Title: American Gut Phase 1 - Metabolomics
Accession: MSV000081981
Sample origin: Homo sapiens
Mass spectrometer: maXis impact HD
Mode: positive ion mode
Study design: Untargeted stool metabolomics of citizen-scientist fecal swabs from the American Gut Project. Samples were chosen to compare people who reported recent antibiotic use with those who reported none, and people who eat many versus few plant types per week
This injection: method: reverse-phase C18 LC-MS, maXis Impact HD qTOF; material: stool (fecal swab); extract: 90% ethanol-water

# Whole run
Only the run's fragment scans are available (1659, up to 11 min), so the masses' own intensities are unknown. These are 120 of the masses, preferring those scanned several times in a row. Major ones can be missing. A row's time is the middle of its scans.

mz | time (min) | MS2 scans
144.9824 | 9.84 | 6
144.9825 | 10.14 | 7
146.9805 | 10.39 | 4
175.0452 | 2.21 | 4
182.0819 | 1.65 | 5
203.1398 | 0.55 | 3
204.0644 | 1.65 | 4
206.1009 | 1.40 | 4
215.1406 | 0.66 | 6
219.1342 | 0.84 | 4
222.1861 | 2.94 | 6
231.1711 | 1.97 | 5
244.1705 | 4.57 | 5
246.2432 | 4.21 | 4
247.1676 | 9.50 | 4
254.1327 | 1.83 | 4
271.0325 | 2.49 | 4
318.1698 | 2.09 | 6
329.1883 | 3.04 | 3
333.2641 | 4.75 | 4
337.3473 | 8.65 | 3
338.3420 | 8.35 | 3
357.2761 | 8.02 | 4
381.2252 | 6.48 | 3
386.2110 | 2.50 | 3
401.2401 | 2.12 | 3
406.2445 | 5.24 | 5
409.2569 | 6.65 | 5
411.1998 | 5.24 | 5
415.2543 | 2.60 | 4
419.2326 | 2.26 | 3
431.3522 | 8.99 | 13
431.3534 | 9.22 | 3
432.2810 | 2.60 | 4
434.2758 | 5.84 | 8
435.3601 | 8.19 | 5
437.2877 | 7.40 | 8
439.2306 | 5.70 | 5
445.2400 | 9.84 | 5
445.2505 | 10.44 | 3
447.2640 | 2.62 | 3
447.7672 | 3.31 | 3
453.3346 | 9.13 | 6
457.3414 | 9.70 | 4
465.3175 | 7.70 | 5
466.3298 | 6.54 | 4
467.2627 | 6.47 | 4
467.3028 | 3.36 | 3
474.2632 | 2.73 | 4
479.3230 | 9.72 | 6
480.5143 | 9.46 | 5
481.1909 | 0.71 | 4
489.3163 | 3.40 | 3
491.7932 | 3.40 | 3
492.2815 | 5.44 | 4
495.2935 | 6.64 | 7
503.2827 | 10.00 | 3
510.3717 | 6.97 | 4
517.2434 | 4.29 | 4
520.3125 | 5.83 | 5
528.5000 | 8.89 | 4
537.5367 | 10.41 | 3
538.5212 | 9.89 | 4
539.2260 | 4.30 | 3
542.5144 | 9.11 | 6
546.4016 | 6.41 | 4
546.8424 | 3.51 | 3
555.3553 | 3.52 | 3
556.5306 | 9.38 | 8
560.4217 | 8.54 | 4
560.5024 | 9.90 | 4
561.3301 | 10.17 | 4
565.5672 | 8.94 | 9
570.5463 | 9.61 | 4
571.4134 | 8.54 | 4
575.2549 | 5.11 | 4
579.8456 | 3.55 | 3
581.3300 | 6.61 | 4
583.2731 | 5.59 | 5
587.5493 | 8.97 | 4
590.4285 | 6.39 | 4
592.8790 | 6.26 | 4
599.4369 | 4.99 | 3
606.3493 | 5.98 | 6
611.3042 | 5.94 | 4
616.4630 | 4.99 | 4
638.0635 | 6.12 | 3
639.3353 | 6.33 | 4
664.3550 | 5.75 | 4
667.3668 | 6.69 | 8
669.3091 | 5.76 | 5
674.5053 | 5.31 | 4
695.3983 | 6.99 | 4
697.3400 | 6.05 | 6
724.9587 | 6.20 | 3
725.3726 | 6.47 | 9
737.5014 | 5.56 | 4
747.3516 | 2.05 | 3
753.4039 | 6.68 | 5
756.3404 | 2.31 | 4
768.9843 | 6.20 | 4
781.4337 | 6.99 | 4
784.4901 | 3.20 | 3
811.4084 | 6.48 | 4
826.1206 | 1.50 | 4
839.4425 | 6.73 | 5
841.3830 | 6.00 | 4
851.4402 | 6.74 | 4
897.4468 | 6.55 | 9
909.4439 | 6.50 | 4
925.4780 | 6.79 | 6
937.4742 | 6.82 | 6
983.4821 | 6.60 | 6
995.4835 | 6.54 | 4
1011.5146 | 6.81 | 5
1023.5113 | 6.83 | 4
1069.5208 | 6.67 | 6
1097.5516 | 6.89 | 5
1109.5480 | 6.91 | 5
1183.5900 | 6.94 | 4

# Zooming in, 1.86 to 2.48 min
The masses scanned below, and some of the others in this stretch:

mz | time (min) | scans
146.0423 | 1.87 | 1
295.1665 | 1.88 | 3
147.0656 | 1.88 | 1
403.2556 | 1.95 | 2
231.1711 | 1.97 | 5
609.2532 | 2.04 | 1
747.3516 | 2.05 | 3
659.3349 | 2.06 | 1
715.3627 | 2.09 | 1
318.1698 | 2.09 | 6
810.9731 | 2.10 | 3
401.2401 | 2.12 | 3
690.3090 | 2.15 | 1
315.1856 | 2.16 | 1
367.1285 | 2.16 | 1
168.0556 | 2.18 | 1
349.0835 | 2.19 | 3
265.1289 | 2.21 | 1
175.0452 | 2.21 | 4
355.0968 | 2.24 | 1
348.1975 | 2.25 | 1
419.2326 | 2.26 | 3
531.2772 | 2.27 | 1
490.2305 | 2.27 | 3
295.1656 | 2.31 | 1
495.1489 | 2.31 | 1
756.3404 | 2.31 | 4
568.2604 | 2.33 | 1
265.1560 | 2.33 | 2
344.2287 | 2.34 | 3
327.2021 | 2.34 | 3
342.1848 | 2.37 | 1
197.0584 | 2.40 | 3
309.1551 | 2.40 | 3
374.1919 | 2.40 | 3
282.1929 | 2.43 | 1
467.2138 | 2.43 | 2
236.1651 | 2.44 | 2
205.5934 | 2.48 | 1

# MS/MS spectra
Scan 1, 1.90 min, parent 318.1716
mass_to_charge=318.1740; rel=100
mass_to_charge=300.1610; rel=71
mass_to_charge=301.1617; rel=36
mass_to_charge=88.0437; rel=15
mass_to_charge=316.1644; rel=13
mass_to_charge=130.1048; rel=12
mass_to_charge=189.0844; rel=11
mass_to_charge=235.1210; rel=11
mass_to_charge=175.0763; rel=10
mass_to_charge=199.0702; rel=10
Neutral losses: H2O to 300.1610.

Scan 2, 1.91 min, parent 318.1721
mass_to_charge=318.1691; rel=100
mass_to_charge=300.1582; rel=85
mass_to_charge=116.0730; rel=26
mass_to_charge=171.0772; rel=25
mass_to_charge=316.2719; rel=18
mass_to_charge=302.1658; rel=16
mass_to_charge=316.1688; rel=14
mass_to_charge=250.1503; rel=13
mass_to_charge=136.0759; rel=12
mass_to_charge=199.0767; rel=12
Best ion formula, uncertain: C18H24NO4+. This scan alone may not settle the call.

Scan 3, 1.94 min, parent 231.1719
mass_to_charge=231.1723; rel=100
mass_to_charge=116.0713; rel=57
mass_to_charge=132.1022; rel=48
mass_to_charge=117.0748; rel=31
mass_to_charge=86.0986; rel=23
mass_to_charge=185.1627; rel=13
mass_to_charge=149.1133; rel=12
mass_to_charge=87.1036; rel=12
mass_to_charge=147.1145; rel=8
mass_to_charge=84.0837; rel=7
By mass alone: 132.1022 C6H14NO2+, 116.0713 C5H10NO2+.

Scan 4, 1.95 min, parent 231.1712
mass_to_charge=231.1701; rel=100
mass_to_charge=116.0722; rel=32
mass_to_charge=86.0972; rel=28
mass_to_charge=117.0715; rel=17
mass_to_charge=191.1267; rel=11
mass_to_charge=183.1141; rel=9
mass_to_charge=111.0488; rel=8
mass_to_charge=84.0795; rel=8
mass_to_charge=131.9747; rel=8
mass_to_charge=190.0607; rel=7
Composition C11H23N2O3+; not identified further. This scan alone may not settle the call.

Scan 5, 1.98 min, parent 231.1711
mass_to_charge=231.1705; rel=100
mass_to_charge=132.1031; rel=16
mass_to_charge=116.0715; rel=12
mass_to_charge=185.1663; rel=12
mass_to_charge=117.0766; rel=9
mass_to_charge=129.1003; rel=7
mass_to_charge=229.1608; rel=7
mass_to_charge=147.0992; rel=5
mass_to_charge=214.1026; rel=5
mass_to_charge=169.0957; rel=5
Composition C11H23N2O3+; not identified further. This scan alone may not settle the call.

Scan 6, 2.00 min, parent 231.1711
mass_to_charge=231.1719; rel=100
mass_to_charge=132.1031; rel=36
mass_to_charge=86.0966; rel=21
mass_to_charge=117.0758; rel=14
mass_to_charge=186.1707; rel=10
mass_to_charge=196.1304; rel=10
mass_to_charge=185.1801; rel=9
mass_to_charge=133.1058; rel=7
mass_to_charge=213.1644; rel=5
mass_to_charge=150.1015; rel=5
By mass alone: 86.0966 C5H12N+. Possible markers: 86.0966 (leucine or isoleucine immonium).

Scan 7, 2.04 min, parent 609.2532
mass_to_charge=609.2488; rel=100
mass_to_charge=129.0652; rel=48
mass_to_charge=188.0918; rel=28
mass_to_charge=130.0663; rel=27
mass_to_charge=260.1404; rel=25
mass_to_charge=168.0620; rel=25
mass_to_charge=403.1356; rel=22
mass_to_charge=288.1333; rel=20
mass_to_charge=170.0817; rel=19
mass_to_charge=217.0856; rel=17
By mass alone: 170.0817 C8H12NO3+, 129.0652 C5H9N2O2+.

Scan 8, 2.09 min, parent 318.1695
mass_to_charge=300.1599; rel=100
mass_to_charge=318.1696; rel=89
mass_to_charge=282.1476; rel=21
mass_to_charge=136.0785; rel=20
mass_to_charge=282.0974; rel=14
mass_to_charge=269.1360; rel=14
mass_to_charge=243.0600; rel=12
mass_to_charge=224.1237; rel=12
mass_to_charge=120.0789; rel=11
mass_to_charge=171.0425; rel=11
Composition C18H24NO4+; not identified further.

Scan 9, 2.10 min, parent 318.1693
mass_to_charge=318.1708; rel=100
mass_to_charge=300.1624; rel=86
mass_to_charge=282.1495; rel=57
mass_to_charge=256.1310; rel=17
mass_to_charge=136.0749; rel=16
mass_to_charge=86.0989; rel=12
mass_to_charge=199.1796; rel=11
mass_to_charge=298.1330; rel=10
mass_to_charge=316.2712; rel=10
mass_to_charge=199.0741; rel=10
Best ion formula, uncertain: C18H24NO4+.

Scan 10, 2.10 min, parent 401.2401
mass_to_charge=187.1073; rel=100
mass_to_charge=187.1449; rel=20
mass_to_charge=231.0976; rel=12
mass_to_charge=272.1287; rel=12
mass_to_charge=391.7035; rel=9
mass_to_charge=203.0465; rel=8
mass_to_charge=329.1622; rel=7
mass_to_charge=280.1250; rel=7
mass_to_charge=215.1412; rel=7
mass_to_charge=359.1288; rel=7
Best ion formula, uncertain: C18H33N4O6+. This scan alone may not settle the call.

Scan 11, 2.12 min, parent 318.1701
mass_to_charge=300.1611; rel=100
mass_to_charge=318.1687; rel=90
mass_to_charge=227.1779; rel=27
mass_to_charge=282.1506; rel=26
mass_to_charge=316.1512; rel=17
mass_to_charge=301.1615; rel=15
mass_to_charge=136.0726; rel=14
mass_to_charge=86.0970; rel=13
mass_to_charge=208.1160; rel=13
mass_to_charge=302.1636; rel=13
Best ion formula, uncertain: C18H24NO4+.

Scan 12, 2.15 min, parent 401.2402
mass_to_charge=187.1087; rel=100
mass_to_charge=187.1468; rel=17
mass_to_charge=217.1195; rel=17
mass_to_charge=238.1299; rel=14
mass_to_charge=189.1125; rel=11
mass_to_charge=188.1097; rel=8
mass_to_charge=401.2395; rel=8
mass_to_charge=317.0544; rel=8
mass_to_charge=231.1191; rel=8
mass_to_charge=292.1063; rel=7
Best ion formula, uncertain: C18H33N4O6+. This scan alone may not settle the call.

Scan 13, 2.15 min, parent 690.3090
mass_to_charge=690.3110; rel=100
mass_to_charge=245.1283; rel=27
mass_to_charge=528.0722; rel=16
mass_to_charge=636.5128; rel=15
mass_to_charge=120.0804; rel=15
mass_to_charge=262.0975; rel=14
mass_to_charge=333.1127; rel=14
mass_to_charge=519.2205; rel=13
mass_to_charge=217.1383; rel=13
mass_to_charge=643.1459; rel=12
By mass alone: 120.0804 C8H10N+. Possible markers: 120.0804 (phenylalanine immonium).

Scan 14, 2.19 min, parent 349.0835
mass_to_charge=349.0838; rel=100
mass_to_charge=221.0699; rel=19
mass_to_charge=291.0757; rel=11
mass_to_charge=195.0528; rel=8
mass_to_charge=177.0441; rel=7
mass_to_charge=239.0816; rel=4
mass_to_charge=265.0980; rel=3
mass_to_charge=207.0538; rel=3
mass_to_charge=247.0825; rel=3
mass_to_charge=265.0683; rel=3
Reads as metal adduct ion.

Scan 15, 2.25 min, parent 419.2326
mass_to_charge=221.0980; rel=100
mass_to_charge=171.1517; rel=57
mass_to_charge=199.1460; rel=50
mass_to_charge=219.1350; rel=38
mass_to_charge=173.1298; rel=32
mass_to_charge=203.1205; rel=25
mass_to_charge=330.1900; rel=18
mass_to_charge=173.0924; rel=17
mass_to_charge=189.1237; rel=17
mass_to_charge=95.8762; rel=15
Unknown.

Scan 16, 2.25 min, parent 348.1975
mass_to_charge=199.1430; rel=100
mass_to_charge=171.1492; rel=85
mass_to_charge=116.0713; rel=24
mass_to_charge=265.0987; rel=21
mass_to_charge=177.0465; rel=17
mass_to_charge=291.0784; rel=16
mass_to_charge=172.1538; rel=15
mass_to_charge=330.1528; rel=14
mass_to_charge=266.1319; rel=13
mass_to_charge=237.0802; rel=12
By mass alone: 116.0713 C5H10NO2+.

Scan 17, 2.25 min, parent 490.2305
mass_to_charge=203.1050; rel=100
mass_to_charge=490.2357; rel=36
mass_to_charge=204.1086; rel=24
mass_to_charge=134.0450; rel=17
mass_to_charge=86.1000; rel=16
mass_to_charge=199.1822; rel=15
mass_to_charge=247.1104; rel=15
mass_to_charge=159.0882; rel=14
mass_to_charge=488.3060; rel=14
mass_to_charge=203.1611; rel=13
Best ion formula, uncertain: C23H32N5O7+. This scan alone may not settle the call.
Candidates for C23H31N5O7 [M+H]+, with the chance of each:
Gly-Phe-Hyp-Gly-Pro, NCC(=O)NC(Cc1ccccc1)C(=O)N1CC(O)CC1C(=O)NCC(=O)N1CCCC1C(=O)O 0.28
something else 0.72

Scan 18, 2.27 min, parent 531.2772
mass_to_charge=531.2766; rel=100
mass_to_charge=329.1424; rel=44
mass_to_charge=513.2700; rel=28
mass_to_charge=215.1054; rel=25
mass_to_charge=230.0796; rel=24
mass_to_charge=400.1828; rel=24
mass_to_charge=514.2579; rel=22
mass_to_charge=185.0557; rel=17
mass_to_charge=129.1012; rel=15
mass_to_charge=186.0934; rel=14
No annotation.

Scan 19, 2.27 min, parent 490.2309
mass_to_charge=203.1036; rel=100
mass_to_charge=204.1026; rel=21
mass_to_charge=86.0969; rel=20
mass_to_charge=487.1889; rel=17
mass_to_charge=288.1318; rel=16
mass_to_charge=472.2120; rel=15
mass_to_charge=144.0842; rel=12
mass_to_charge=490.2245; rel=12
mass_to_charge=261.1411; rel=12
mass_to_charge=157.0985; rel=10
Best ion formula, uncertain: C23H32N5O7+. This scan alone may not settle the call.

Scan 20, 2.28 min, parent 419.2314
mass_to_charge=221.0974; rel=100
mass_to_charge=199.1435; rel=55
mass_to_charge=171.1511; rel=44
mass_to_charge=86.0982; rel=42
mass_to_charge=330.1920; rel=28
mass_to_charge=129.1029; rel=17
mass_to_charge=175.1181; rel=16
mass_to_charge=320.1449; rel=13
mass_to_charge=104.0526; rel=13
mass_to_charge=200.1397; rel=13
By mass alone: 129.1029 C6H13N2O+.

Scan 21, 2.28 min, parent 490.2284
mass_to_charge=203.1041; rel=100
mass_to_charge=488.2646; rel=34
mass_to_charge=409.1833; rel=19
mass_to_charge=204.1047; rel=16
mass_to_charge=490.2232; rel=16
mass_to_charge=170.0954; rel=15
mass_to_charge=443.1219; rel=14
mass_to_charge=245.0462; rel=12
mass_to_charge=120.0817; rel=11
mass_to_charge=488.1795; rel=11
Best ion formula, uncertain: C23H32N5O7+. This scan alone may not settle the call.
Candidates for C23H31N5O7 [M+H]+, with the chance of each:
Gly-Phe-Hyp-Gly-Pro, NCC(=O)NC(Cc1ccccc1)C(=O)N1CC(O)CC1C(=O)NCC(=O)N1CCCC1C(=O)O 0.28
something else 0.72

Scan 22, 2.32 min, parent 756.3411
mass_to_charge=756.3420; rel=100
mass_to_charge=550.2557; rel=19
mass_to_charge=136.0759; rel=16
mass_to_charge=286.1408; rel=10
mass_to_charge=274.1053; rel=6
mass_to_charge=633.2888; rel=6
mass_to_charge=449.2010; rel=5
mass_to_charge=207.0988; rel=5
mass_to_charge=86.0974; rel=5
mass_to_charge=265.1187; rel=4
By mass alone: 136.0759 C8H10NO+. Possible markers: 136.0759 (tyrosine immonium).

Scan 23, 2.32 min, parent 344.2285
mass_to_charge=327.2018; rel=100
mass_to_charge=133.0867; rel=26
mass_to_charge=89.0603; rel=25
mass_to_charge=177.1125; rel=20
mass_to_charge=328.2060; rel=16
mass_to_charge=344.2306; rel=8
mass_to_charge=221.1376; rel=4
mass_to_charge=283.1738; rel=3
[M+NH4]+ of C14H30O8: heptaethylene glycol, OCCOCCOCCOCCOCCOCCOCCO.
Candidates for C14H30O8 [M+NH4]+, with the chance of each:
heptaethylene glycol, OCCOCCOCCOCCOCCOCCOCCO 0.97
something else 0.03

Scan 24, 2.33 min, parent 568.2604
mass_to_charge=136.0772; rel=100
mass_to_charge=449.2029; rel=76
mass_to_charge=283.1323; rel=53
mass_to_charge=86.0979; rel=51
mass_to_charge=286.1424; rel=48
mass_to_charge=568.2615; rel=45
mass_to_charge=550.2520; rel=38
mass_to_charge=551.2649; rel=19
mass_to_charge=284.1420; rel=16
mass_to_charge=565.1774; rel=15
Not annotated.

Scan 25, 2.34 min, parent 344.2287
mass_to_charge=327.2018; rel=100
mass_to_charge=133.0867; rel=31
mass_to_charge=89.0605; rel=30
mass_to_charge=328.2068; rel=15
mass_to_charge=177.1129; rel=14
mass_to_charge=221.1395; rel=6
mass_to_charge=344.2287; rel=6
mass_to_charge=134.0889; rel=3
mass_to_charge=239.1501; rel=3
Likely heptaethylene glycol, OCCOCCOCCOCCOCCOCCOCCO (C14H30O8, [M+NH4]+). This scan alone may not settle the call.
Candidates for C14H30O8 [M+NH4]+, with the chance of each:
heptaethylene glycol, OCCOCCOCCOCCOCCOCCOCCO 0.89
something else 0.11

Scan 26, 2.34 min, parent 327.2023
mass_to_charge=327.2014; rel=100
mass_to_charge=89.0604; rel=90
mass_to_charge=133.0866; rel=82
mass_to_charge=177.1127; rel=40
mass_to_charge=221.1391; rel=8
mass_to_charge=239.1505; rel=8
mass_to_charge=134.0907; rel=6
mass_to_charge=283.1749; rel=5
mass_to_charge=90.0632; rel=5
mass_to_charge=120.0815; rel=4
Comes out with scan 23, and together they fit one molecule, C14H30O8, as [M+NH4]+ there and [M+H]+ here. The ion is then C14H31O8+.

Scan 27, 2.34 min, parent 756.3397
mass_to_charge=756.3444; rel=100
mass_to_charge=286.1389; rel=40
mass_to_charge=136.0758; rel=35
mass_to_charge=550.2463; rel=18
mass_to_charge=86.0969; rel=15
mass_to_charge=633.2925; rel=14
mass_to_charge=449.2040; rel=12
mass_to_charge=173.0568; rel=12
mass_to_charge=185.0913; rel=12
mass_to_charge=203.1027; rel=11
By mass alone: 136.0758 C8H10NO+, 86.0969 C5H12N+. Possible markers: 136.0758 (tyrosine immonium), 86.0969 (leucine or isoleucine immonium).

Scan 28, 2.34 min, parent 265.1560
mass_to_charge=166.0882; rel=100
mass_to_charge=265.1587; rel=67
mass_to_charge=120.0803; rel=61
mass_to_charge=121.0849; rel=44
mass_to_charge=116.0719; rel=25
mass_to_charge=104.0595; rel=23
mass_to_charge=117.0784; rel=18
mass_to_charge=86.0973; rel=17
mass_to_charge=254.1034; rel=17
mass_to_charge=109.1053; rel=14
By mass alone: 121.0849 C5H13O3+, 120.0803 C8H10N+. Possible markers: 120.0803 (phenylalanine immonium).

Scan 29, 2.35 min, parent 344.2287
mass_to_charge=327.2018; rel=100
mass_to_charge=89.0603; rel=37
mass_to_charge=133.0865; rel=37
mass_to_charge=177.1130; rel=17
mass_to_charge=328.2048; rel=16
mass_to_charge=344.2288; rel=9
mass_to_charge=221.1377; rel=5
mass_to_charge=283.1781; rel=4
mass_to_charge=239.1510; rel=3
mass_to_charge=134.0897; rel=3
[M+NH4]+ of C14H30O8: heptaethylene glycol, OCCOCCOCCOCCOCCOCCOCCO. Likely class: Organooxygen compounds.
Candidates for C14H30O8 [M+NH4]+, with the chance of each:
heptaethylene glycol, OCCOCCOCCOCCOCCOCCOCCO 0.97
something else 0.03

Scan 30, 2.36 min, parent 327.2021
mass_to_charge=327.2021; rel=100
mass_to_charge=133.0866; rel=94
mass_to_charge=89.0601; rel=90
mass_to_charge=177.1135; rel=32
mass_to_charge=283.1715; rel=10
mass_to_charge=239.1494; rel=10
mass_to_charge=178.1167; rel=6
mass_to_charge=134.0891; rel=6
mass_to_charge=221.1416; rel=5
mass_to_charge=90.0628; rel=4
Comes out with scan 23, and the two masses fit one molecule, C14H30O8, as [M+NH4]+ there and [M+H]+ here. [M+H]+ of C14H30O8: heptaethylene glycol, OCCOCCOCCOCCOCCOCCOCCO. This scan alone may not settle the call.
Candidates for C14H30O8 [M+H]+, with the chance of each:
heptaethylene glycol, OCCOCCOCCOCCOCCOCCOCCO 0.93
something else 0.07

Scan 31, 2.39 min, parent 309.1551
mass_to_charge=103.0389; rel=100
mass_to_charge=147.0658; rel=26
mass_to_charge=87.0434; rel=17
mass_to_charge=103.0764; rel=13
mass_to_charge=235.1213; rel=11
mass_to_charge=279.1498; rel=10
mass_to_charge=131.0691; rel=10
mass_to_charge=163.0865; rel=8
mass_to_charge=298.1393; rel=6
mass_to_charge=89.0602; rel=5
Best ion formula, uncertain: C13H25O8+. This scan alone may not settle the call.

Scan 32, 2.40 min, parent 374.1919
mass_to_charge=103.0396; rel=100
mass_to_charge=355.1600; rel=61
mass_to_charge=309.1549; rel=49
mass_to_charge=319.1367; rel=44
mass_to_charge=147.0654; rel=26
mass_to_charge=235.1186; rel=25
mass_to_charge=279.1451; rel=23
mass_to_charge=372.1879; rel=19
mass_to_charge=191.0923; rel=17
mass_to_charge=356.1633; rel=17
By mass alone: 103.0396 C4H7O3+.

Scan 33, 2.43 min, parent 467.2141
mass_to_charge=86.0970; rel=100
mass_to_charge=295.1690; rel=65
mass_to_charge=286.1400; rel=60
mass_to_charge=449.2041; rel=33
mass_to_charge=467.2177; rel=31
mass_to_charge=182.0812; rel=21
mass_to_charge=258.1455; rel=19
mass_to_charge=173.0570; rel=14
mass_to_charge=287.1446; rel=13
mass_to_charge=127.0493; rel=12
Best ion formula, uncertain: C21H31N4O8+.

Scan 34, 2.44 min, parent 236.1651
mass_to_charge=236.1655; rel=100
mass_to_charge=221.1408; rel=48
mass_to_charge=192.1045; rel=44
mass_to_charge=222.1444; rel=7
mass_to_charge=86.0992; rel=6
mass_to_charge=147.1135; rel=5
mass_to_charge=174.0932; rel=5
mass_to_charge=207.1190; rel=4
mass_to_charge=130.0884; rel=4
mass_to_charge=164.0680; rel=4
Composition C14H22NO2+; not identified further.

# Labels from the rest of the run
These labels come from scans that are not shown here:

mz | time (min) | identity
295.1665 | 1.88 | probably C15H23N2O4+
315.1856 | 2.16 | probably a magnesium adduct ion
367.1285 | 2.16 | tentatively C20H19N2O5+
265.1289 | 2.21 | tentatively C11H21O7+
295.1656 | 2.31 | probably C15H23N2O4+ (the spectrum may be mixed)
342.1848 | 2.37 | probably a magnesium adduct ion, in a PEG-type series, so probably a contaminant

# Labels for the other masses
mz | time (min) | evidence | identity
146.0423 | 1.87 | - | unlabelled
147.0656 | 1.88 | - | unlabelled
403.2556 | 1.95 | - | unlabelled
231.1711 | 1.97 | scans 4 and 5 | probably C11H23N2O3+
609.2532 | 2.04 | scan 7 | unlabelled
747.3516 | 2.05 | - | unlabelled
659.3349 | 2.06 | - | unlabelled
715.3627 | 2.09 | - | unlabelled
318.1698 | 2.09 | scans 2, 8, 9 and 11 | tentatively C18H24NO4+
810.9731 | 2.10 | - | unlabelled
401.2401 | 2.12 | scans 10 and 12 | tentatively C18H33N4O6+
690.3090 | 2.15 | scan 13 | unlabelled
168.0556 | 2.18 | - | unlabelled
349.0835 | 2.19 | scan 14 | probably a metal adduct ion
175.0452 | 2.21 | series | likely a PEG-type polymer or detergent, in a series with steps of C2H4O
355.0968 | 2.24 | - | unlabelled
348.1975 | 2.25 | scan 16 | unlabelled
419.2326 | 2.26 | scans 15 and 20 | unlabelled
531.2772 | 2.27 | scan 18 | unlabelled
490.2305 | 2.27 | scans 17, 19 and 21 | tentatively C23H32N5O7+
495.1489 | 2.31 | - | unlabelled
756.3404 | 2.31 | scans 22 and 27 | unlabelled
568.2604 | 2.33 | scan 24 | unlabelled
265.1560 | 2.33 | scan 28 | unlabelled
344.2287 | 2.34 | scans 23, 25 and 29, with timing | probably [M+NH4]+ of the molecule that gives 327.2021 (likely heptaethylene glycol), usually a lab contaminant
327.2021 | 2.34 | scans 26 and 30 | likely heptaethylene glycol, C14H30O8 [M+H]+, usually a lab contaminant
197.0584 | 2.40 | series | likely a PEG-type polymer or detergent, in a series with steps of C2H4O
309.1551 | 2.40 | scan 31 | tentatively C13H25O8+
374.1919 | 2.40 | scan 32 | unlabelled
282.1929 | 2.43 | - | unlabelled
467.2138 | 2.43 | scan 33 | tentatively C21H31N4O8+
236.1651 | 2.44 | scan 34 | probably C14H22NO2+
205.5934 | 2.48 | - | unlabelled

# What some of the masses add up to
- At 2.34 min, 2 masses probably come from one molecule, likely heptaethylene glycol (C14H30O8), usually a lab contaminant: 327.2021 [M+H]+ and 344.2287 [M+NH4]+.